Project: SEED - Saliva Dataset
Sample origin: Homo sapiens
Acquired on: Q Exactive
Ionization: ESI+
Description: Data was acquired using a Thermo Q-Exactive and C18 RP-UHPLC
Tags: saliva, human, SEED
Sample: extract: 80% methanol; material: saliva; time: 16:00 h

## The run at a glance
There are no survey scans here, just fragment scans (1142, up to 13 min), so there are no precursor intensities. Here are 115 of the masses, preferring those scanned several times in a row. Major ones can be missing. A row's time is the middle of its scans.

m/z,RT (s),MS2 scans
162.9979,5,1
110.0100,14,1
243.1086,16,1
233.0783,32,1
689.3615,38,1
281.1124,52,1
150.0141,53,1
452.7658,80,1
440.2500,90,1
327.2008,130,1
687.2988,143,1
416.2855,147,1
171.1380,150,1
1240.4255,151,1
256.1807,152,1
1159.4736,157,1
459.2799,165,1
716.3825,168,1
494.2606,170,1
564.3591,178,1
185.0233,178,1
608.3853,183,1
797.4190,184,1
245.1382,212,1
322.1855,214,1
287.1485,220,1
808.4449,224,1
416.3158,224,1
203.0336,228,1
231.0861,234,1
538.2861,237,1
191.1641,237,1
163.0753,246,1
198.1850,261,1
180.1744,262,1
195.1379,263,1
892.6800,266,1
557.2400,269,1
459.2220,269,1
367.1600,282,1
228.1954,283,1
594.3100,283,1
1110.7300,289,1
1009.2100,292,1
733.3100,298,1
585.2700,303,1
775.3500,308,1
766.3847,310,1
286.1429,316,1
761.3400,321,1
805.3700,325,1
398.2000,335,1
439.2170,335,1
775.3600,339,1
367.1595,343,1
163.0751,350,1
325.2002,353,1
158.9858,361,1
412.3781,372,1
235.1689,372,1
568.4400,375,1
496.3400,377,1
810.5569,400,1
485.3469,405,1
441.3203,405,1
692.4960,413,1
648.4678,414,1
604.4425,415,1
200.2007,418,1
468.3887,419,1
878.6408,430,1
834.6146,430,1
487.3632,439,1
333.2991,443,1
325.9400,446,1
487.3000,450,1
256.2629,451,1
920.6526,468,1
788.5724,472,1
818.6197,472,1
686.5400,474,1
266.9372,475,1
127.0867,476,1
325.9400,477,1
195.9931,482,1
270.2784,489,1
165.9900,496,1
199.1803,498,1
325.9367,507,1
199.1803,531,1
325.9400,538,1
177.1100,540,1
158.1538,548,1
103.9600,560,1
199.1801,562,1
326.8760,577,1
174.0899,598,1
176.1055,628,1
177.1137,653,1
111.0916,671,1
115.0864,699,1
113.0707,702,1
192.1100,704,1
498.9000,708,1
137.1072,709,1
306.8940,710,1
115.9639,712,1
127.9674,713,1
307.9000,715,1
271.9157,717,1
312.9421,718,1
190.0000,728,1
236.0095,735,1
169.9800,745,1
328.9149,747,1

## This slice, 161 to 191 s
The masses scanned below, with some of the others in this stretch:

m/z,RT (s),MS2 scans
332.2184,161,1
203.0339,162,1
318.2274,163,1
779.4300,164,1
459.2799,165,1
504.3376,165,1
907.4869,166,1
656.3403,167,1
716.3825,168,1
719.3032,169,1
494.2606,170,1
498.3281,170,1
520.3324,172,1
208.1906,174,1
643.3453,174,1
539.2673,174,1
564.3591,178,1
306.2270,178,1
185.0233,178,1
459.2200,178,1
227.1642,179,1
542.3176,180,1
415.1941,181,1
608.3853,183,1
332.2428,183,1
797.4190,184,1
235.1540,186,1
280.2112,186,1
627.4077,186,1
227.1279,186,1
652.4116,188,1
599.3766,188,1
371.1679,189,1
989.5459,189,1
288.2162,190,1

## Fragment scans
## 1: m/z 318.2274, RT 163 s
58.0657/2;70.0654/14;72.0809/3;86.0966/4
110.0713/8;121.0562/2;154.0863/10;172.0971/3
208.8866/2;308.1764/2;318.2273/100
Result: Fragments with one fitting formula: 86.0966 C5H12N+, 72.0809 C4H10N+, 70.0654 C4H8N+, 58.0657 C3H8N+.

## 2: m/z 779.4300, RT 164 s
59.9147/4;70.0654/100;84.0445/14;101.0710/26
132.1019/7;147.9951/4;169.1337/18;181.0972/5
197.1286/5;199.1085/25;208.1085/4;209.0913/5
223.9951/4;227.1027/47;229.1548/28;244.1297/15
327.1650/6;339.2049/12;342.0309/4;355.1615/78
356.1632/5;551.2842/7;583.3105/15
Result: C36H59N8O11+; most likely C36H58N8O11 as [M+H]+. No structure assigned. Estimated probability 0.97.
Peak assignments:
- 70.0654 C4H8N+
- 84.0445 C4H6NO+
- 101.0710 C4H9N2O+
- 132.1019 C6H14NO2+
- 169.1337 C9H17N2O+
- 181.0972 C9H13N2O2+
- 197.1286 C10H17N2O2+
- 199.1085 C9H15N2O3+
- 209.0913 C10H13N2O3+
- 229.1548 C11H21N2O3+

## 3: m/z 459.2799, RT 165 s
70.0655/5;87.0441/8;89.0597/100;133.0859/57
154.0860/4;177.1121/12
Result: decaethylene glycol, OCCOCCOCCOCCOCCOCCOCCOCCOCCOCCO; C20H42O11, [M+H]+. No standard was run. Estimated probability 0.91. Class: Organooxygen compounds.
Peak assignments:
- 87.0441 C4H7O2+
- 89.0597 C4H9O2+ (piece *CCOCCO)
- 133.0859 C6H13O3+ (piece *CCOCCOCCO)
- 177.1121 C8H17O4+ (piece *CCOCCOCCOCCO)
Ranked candidates for C20H42O11 [M+H]+:
- decaethylene glycol, OCCOCCOCCOCCOCCOCCOCCOCCOCCOCCO 91%
- other 9%

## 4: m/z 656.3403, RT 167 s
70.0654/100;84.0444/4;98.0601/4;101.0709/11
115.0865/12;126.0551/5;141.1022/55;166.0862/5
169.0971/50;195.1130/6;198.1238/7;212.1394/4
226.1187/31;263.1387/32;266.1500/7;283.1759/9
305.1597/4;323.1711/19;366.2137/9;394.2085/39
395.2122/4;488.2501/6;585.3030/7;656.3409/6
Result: C32H46N7O8+; most likely C32H45N7O8 as [M+H]+. No structure assigned. Estimated probability 0.99. Class: Polypeptides.
Peak assignments:
- 70.0654 C4H8N+
- 84.0444 C4H6NO+
- 101.0709 C4H9N2O+
- 115.0865 C5H11N2O+
- 126.0551 C6H8NO2+
- 141.1022 C7H13N2O+
- 166.0862 C9H12NO2+
- 169.0971 C8H13N2O2+
- 195.1130 C10H15N2O2+
- 198.1238 C9H16N3O2+
- 226.1187 C10H16N3O3+
- 263.1387 C14H19N2O3+
- 266.1500 C13H20N3O3+
- 394.2085 C18H28N5O5+
- 488.2501 C24H34N5O6+ (C8H12N2O2 lost)
- 585.3030 C29H41N6O7+ (C3H5NO lost)
- 656.3409 C32H46N7O8+ (precursor)
Ranked candidates for C32H45N7O8 [M+H]+:
- CC(N)C(=O)N1CCCC1C(=O)N1CCCC1C(=O)NC(CCC(N)=O)C(=O)N1CCCC1C(=O)NC(Cc1ccccc1)C(=O)O (in silico) 22%
- other 78%

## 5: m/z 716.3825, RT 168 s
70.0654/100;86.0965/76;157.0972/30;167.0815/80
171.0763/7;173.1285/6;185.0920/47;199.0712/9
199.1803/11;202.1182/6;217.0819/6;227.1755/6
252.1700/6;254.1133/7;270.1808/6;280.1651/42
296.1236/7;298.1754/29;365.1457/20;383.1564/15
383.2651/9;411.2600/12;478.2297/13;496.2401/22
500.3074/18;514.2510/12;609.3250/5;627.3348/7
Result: C31H54N7O12+; most likely C31H53N7O12 as [M+H]+. No structure assigned. Estimated probability 0.98. Class: Polypeptides.
Peak assignments:
- 70.0654 C4H8N+
- 86.0965 C5H12N+
- 157.0972 C7H13N2O2+
- 167.0815 C8H11N2O2+
- 171.0763 C7H11N2O3+
- 173.1285 C8H17N2O2+
- 185.0920 C8H13N2O3+
- 199.0712 C8H11N2O4+
- 199.1803 C11H23N2O+
- 202.1182 C8H16N3O3+
- 227.1755 C12H23N2O2+
- 252.1700 C13H22N3O2+
- 270.1808 C13H24N3O3+
- 280.1651 C14H22N3O3+
- 514.2510 C22H36N5O9+
- 609.3250 C28H45N6O9+ (C3H9NO3 lost)
- 627.3348 C28H47N6O10+ (C3H7NO2 lost)

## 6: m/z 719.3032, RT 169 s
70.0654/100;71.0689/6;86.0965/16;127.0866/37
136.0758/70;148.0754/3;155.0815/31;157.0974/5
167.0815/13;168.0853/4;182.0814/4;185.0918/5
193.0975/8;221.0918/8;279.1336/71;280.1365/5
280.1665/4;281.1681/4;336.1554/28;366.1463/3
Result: Composition C36H43N6O10+; not identified further. Estimated probability 0.98.
Peak assignments:
- 70.0654 C4H8N+
- 86.0965 C5H12N+
- 127.0866 C6H11N2O+
- 136.0758 C8H10NO+
- 155.0815 C7H11N2O2+
- 157.0974 C7H13N2O2+
- 167.0815 C8H11N2O2+
- 185.0918 C8H13N2O3+
- 193.0975 C10H13N2O2+
- 221.0918 C11H13N2O3+
- 280.1665 C14H22N3O3+
- 336.1554 C16H22N3O5+

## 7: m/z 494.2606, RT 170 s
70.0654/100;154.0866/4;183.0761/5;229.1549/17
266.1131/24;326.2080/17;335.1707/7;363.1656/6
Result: C23H36N5O7+; most likely C23H35N5O7 as [M+H]+. No structure assigned. Estimated probability 0.98.
Peak assignments:
- 70.0654 C4H8N+
- 183.0761 C8H11N2O3+
- 229.1549 C11H21N2O3+
- 266.1131 C12H16N3O4+
- 326.2080 C16H28N3O4+ (C7H8N2O3 lost)
- 335.1707 C16H23N4O4+ (C7H13NO3 lost)
- 363.1656 C17H23N4O5+ (C6H13NO2 lost)

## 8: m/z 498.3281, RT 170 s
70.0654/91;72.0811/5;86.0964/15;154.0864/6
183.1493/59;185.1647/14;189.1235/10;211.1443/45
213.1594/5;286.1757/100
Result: C24H44N5O6+; most likely C24H43N5O6 as [M+H]+. No structure assigned. Estimated probability 0.99. Class: Polypeptides.
Peak assignments:
- 70.0654 C4H8N+
- 72.0811 C4H10N+
- 86.0964 C5H12N+
- 154.0864 C8H12NO2+
- 183.1493 C10H19N2O+
- 185.1647 C10H21N2O+
- 189.1235 C8H17N2O3+
- 211.1443 C11H19N2O2+
- 213.1594 C11H21N2O2+
- 286.1757 C13H24N3O4+
Ranked candidates for C24H43N5O6 [M+H]+:
- CC(C)CC(N)C(=O)NC(C(=O)N1CCCC1C(=O)NC(CC(C)C)C(=O)NCC(=O)O)C(C)C (in silico) 7%
- CCC(C)C(N)C(=O)NC(C(=O)N1CCCC1C(=O)NC(CC(C)C)C(=O)NCC(=O)O)C(C)C (in silico) 3%
- other 90%

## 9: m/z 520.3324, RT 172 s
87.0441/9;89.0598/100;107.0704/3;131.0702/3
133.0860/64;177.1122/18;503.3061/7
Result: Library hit: undecaethylene glycol; C22H46O12; [M+NH4]+; OCCOCCOCCOCCOCCOCCOCCOCCOCCOCCOCCO.
Peak assignments:
- 87.0441 C4H7O2+
- 89.0598 C4H9O2+ (piece *CCOCCO)
- 131.0702 C6H11O3+
- 133.0860 C6H13O3+ (piece *CCOCCOCCO)
- 177.1122 C8H17O4+ (piece *CCOCCOCCOCCO)
- 503.3061 C22H47O12+ (NH3 lost)

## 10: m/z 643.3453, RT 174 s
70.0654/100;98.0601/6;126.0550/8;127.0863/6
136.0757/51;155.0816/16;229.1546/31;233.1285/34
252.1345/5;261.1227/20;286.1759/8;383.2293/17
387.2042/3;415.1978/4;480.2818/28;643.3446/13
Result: C32H47N6O8+; most likely C32H46N6O8 as [M+H]+. No structure assigned. Estimated probability 1.00.
Peak assignments:
- 70.0654 C4H8N+
- 98.0601 C5H8NO+
- 126.0550 C6H8NO2+
- 127.0863 C6H11N2O+
- 136.0757 C8H10NO+
- 155.0816 C7H11N2O2+
- 229.1546 C11H21N2O3+
- 233.1285 C13H17N2O2+
- 252.1345 C12H18N3O3+
- 261.1227 C14H17N2O3+
- 286.1759 C13H24N3O4+
- 383.2293 C18H31N4O5+
- 415.1978 C21H27N4O5+
- 480.2818 C23H38N5O6+ (C9H9NO2 lost)
- 643.3446 C32H47N6O8+ (precursor)
Ranked candidates for C32H46N6O8 [M+H]+:
- CCC(C)C(NC(=O)C1CCCN1C(=O)CNC(=O)C1CCCN1C(=O)C1CCCN1C(=O)C(N)Cc1ccc(O)cc1)C(=O)O (in silico) 9%
- CC(C)CC(NC(=O)C1CCCN1C(=O)CNC(=O)C1CCCN1C(=O)C1CCCN1C(=O)C(N)Cc1ccc(O)cc1)C(=O)O (in silico) 7%
- other 84%

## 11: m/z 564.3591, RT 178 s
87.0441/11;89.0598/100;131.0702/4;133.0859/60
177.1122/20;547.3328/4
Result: Neutral formula C24H50O13 ([M+NH4]+); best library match dodecaethylene glycol, SMILES C(COCCOCCOCCOCCOCCOCCOCCOCCOCCOCCO)OCCO.
Peak assignments:
- 87.0441 C4H7O2+
- 89.0598 C4H9O2+ (piece *CCOCCO)
- 131.0702 C6H11O3+
- 133.0859 C6H13O3+ (piece *CCOCCOCCO)
- 177.1122 C8H17O4+ (piece *CCOCCOCCOCCO)
- 547.3328 C24H51O13+ (NH3 lost)

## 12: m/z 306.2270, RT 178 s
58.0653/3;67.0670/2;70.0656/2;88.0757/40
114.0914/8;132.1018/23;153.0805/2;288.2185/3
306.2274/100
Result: Tentative composition C15H32NO5+. This ion alone may not settle the call. Estimated probability 0.75.
Peak assignments:
- 58.0653 C3H8N+
- 70.0656 C4H8N+
- 88.0757 C4H10NO+
- 114.0914 C6H12NO+ (C9H20O4 lost)
- 132.1018 C6H14NO2+ (C9H18O3 lost)
- 288.2185 C15H30NO4+ (H2O lost)
- 306.2274 C15H32NO5+ (precursor)

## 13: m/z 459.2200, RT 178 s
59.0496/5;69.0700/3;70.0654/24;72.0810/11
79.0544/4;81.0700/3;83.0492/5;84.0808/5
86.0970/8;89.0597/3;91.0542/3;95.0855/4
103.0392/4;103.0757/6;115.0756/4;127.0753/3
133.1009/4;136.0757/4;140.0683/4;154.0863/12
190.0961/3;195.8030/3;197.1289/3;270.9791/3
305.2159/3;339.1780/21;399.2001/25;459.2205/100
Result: Losses from the precursor: C2H4O2 to 399.2001. Fragments with one fitting formula: 133.1009 C10H13+, 115.0756 C6H11O2+, 103.0757 C5H11O2+, 103.0392 C4H7O3+, 95.0855 C7H11+, 91.0542 C7H7+, 89.0597 C4H9O2+, 86.0970 C5H12N+, 84.0808 C5H10N+, 81.0700 C6H9+, 79.0544 C6H7+, 72.0810 C4H10N+, 70.0654 C4H8N+, 69.0700 C5H9+, 59.0496 C3H7O+.

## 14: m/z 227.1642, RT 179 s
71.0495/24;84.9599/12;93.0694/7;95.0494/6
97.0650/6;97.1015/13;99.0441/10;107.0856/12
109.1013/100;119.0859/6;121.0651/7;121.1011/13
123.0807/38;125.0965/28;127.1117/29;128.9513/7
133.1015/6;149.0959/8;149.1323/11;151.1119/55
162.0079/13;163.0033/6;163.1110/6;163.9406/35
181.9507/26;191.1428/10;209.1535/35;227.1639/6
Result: Composition C13H23O3+; not identified further. Estimated probability 1.00.
Peak assignments:
- 71.0495 C4H7O+ (C9H16O2 lost)
- 93.0694 C7H9+ (C6H14O3 lost)
- 95.0494 C6H7O+ (C7H16O2 lost)
- 97.0650 C6H9O+ (C7H14O2 lost)
- 97.1015 C7H13+ (C6H10O3 lost)
- 99.0441 C5H7O2+ (C8H16O lost)
- 107.0856 C8H11+ (C5H12O3 lost)
- 109.1013 C8H13+ (C5H10O3 lost)
- 119.0859 C9H11+
- 121.0651 C8H9O+
- 121.1011 C9H13+ (C4H10O3 lost)
- 123.0807 C8H11O+ (C5H12O2 lost)
- 125.0965 C8H13O+ (C5H10O2 lost)
- 127.1117 C8H15O+ (C5H8O2 lost)
- 133.1015 C10H13+
- 149.0959 C10H13O+
- 149.1323 C11H17+ (C2H6O3 lost)
- 151.1119 C10H15O+ (C3H8O2 lost)
- 163.1110 C11H15O+
- 191.1428 C13H19O+ (2 H2O lost)
- 209.1535 C13H21O2+ (H2O lost)
- 227.1639 C13H23O3+ (precursor)

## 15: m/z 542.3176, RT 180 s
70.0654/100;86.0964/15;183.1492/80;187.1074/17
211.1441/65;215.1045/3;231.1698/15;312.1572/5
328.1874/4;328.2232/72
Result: C25H44N5O8+; most likely C25H43N5O8 as [M+H]+. No structure assigned. Estimated probability 1.00. Class: Polypeptides.
Peak assignments:
- 70.0654 C4H8N+
- 86.0964 C5H12N+
- 183.1492 C10H19N2O+
- 187.1074 C8H15N2O3+
- 211.1441 C11H19N2O2+
- 231.1698 C11H23N2O3+
- 328.1874 C15H26N3O5+
- 328.2232 C16H30N3O4+
Ranked candidates for C25H43N5O8 [M+H]+:
- CC(C)CC(NC(=O)C1CCCN1C(=O)C(NC(=O)C(N)CC(=O)O)C(C)C)C(=O)NC(C(=O)O)C(C)C (in silico) 14%
- CCC(C)C(NC(=O)C1CCCN1C(=O)C(NC(=O)C(N)CC(=O)O)C(C)C)C(=O)NC(C(=O)O)C(C)C (in silico) 6%
- other 80%

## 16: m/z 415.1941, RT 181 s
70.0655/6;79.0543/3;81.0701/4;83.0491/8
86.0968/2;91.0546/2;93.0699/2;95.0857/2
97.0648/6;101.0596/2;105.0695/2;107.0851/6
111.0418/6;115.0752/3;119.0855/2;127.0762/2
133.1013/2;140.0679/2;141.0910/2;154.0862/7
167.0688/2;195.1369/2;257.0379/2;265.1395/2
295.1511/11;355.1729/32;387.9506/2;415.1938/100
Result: Losses from the precursor: C2H4O2 to 355.1729. Fragments with one fitting formula: 133.1013 C10H13+, 127.0762 C7H11O2+, 119.0855 C9H11+, 107.0851 C8H11+, 105.0695 C8H9+, 95.0857 C7H11+, 93.0699 C7H9+, 91.0546 C7H7+, 86.0968 C5H12N+, 81.0701 C6H9+, 79.0543 C6H7+, 70.0655 C4H8N+.

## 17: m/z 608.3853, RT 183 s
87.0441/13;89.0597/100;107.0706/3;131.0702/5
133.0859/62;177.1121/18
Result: C26H54O14, [M+NH4]+: HO-PEG13-OH or an isomer (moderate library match). C(COCCOCCOCCOCCOCCOCCO)OCCOCCOCCOCCOCCOCCO.
Peak assignments:
- 87.0441 C4H7O2+
- 89.0597 C4H9O2+
- 133.0859 C6H13O3+
- 177.1121 C8H17O4+

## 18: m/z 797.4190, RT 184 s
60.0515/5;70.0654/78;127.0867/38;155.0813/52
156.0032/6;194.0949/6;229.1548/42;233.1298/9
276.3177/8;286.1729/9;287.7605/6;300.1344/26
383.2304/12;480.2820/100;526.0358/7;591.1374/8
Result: C39H57N8O10+; most likely C39H56N8O10 as [M+H]+. No structure assigned. Estimated probability 0.93.
Peak assignments:
- 70.0654 C4H8N+
- 127.0867 C6H11N2O+
- 155.0813 C7H11N2O2+
- 156.0032 C4H2N3O4+
- 229.1548 C11H21N2O3+
- 233.1298 C13H17N2O2+
- 286.1729 C8H24N5O6+
- 300.1344 C16H18N3O3+

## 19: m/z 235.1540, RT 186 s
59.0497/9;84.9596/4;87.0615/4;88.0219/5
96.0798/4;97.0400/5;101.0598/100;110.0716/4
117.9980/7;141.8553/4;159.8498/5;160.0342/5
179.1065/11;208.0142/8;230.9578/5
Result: Ranked ion formulas (unconfirmed): C11H23O5+, score 0.50. Fragments with one fitting formula: 59.0497 C3H7O+.

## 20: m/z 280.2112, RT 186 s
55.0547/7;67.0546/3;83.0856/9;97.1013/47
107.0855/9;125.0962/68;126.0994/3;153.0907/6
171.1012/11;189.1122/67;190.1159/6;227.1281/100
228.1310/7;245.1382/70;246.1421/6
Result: Tentative composition C13H30NO5+. Much of the strong signal is not assigned to this ion.

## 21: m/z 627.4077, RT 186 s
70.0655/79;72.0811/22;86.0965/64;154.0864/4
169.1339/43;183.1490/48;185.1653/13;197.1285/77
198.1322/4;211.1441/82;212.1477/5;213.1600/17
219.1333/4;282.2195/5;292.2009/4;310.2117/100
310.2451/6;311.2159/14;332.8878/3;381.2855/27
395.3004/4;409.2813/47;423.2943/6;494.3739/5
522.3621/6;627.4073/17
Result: C30H55N6O8+; most likely C30H54N6O8 as [M+H]+. No structure assigned. Estimated probability 1.00.
Peak assignments:
- 70.0655 C4H8N+
- 72.0811 C4H10N+
- 86.0965 C5H12N+
- 169.1339 C9H17N2O+
- 183.1490 C10H19N2O+
- 185.1653 C10H21N2O+
- 197.1285 C10H17N2O2+
- 211.1441 C11H19N2O2+
- 213.1600 C11H21N2O2+
- 310.2117 C16H28N3O3+
- 310.2451 C12H32N5O4+
- 627.4073 C30H55N6O8+ (precursor)

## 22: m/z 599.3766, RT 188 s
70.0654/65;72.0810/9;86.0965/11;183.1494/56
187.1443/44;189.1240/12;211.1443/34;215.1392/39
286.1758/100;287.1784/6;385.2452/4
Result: C28H51N6O8+; most likely C28H50N6O8 as [M+H]+. No structure assigned. Estimated probability 0.99.
Peak assignments:
- 70.0654 C4H8N+
- 72.0810 C4H10N+
- 86.0965 C5H12N+
- 183.1494 C10H19N2O+
- 187.1443 C9H19N2O2+
- 189.1240 C8H17N2O3+
- 211.1443 C11H19N2O2+
- 215.1392 C10H19N2O3+
- 286.1758 C13H24N3O4+
- 385.2452 C18H33N4O5+

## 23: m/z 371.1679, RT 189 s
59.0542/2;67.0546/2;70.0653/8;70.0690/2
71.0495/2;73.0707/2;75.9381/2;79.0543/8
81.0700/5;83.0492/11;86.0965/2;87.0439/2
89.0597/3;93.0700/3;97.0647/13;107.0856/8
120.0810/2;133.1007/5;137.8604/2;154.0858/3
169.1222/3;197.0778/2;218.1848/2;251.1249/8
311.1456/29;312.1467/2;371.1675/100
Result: Losses from the precursor: C2H4O2 to 311.1456. Fragments with one fitting formula: 133.1007 C10H13+, 120.0810 C8H10N+, 107.0856 C8H11+, 93.0700 C7H9+, 89.0597 C4H9O2+, 87.0439 C4H7O2+, 86.0965 C5H12N+, 81.0700 C6H9+, 79.0543 C6H7+, 71.0495 C4H7O+, 70.0653 C4H8N+, 67.0546 C5H7+.

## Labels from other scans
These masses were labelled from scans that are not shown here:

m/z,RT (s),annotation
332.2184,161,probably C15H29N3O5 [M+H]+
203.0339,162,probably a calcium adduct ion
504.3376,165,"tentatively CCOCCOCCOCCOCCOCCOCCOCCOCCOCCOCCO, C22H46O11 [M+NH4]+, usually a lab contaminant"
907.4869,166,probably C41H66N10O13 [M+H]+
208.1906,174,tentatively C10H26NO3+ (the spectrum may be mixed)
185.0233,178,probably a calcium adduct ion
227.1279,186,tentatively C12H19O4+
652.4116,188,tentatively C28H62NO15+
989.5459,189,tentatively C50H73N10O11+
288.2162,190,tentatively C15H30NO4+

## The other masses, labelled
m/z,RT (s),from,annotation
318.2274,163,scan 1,unassigned
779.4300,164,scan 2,probably C36H58N8O11 [M+H]+
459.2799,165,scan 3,"decaethylene glycol, C20H42O11 [M+H]+, usually a lab contaminant"
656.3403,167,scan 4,probably C32H45N7O8 [M+H]+
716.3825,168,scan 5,probably C31H53N7O12 [M+H]+
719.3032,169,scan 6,C36H43N6O10+
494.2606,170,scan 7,probably C23H35N5O7 [M+H]+
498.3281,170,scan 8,probably C24H43N5O6 [M+H]+
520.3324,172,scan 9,"putatively undecaethylene glycol, C22H46O12 [M+NH4]+, usually a lab contaminant"
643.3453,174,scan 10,probably C32H46N6O8 [M+H]+
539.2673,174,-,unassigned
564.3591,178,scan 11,"putatively dodecaethylene glycol, C24H50O13 [M+NH4]+, usually a lab contaminant"
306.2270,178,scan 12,tentatively C15H32NO5+
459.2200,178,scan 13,unassigned
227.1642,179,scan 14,C13H23O3+
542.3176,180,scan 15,probably C25H43N5O8 [M+H]+
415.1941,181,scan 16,unassigned
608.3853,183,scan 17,"tentatively HO-PEG13-OH or an isomer, C26H54O14 [M+NH4]+, usually a lab contaminant"
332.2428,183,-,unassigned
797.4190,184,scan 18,probably C39H56N8O10 [M+H]+
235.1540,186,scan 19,unassigned
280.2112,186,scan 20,tentatively C13H30NO5+ (the spectrum may be mixed)
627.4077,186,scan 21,probably C30H54N6O8 [M+H]+
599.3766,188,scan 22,probably C28H50N6O8 [M+H]+
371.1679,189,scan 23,unassigned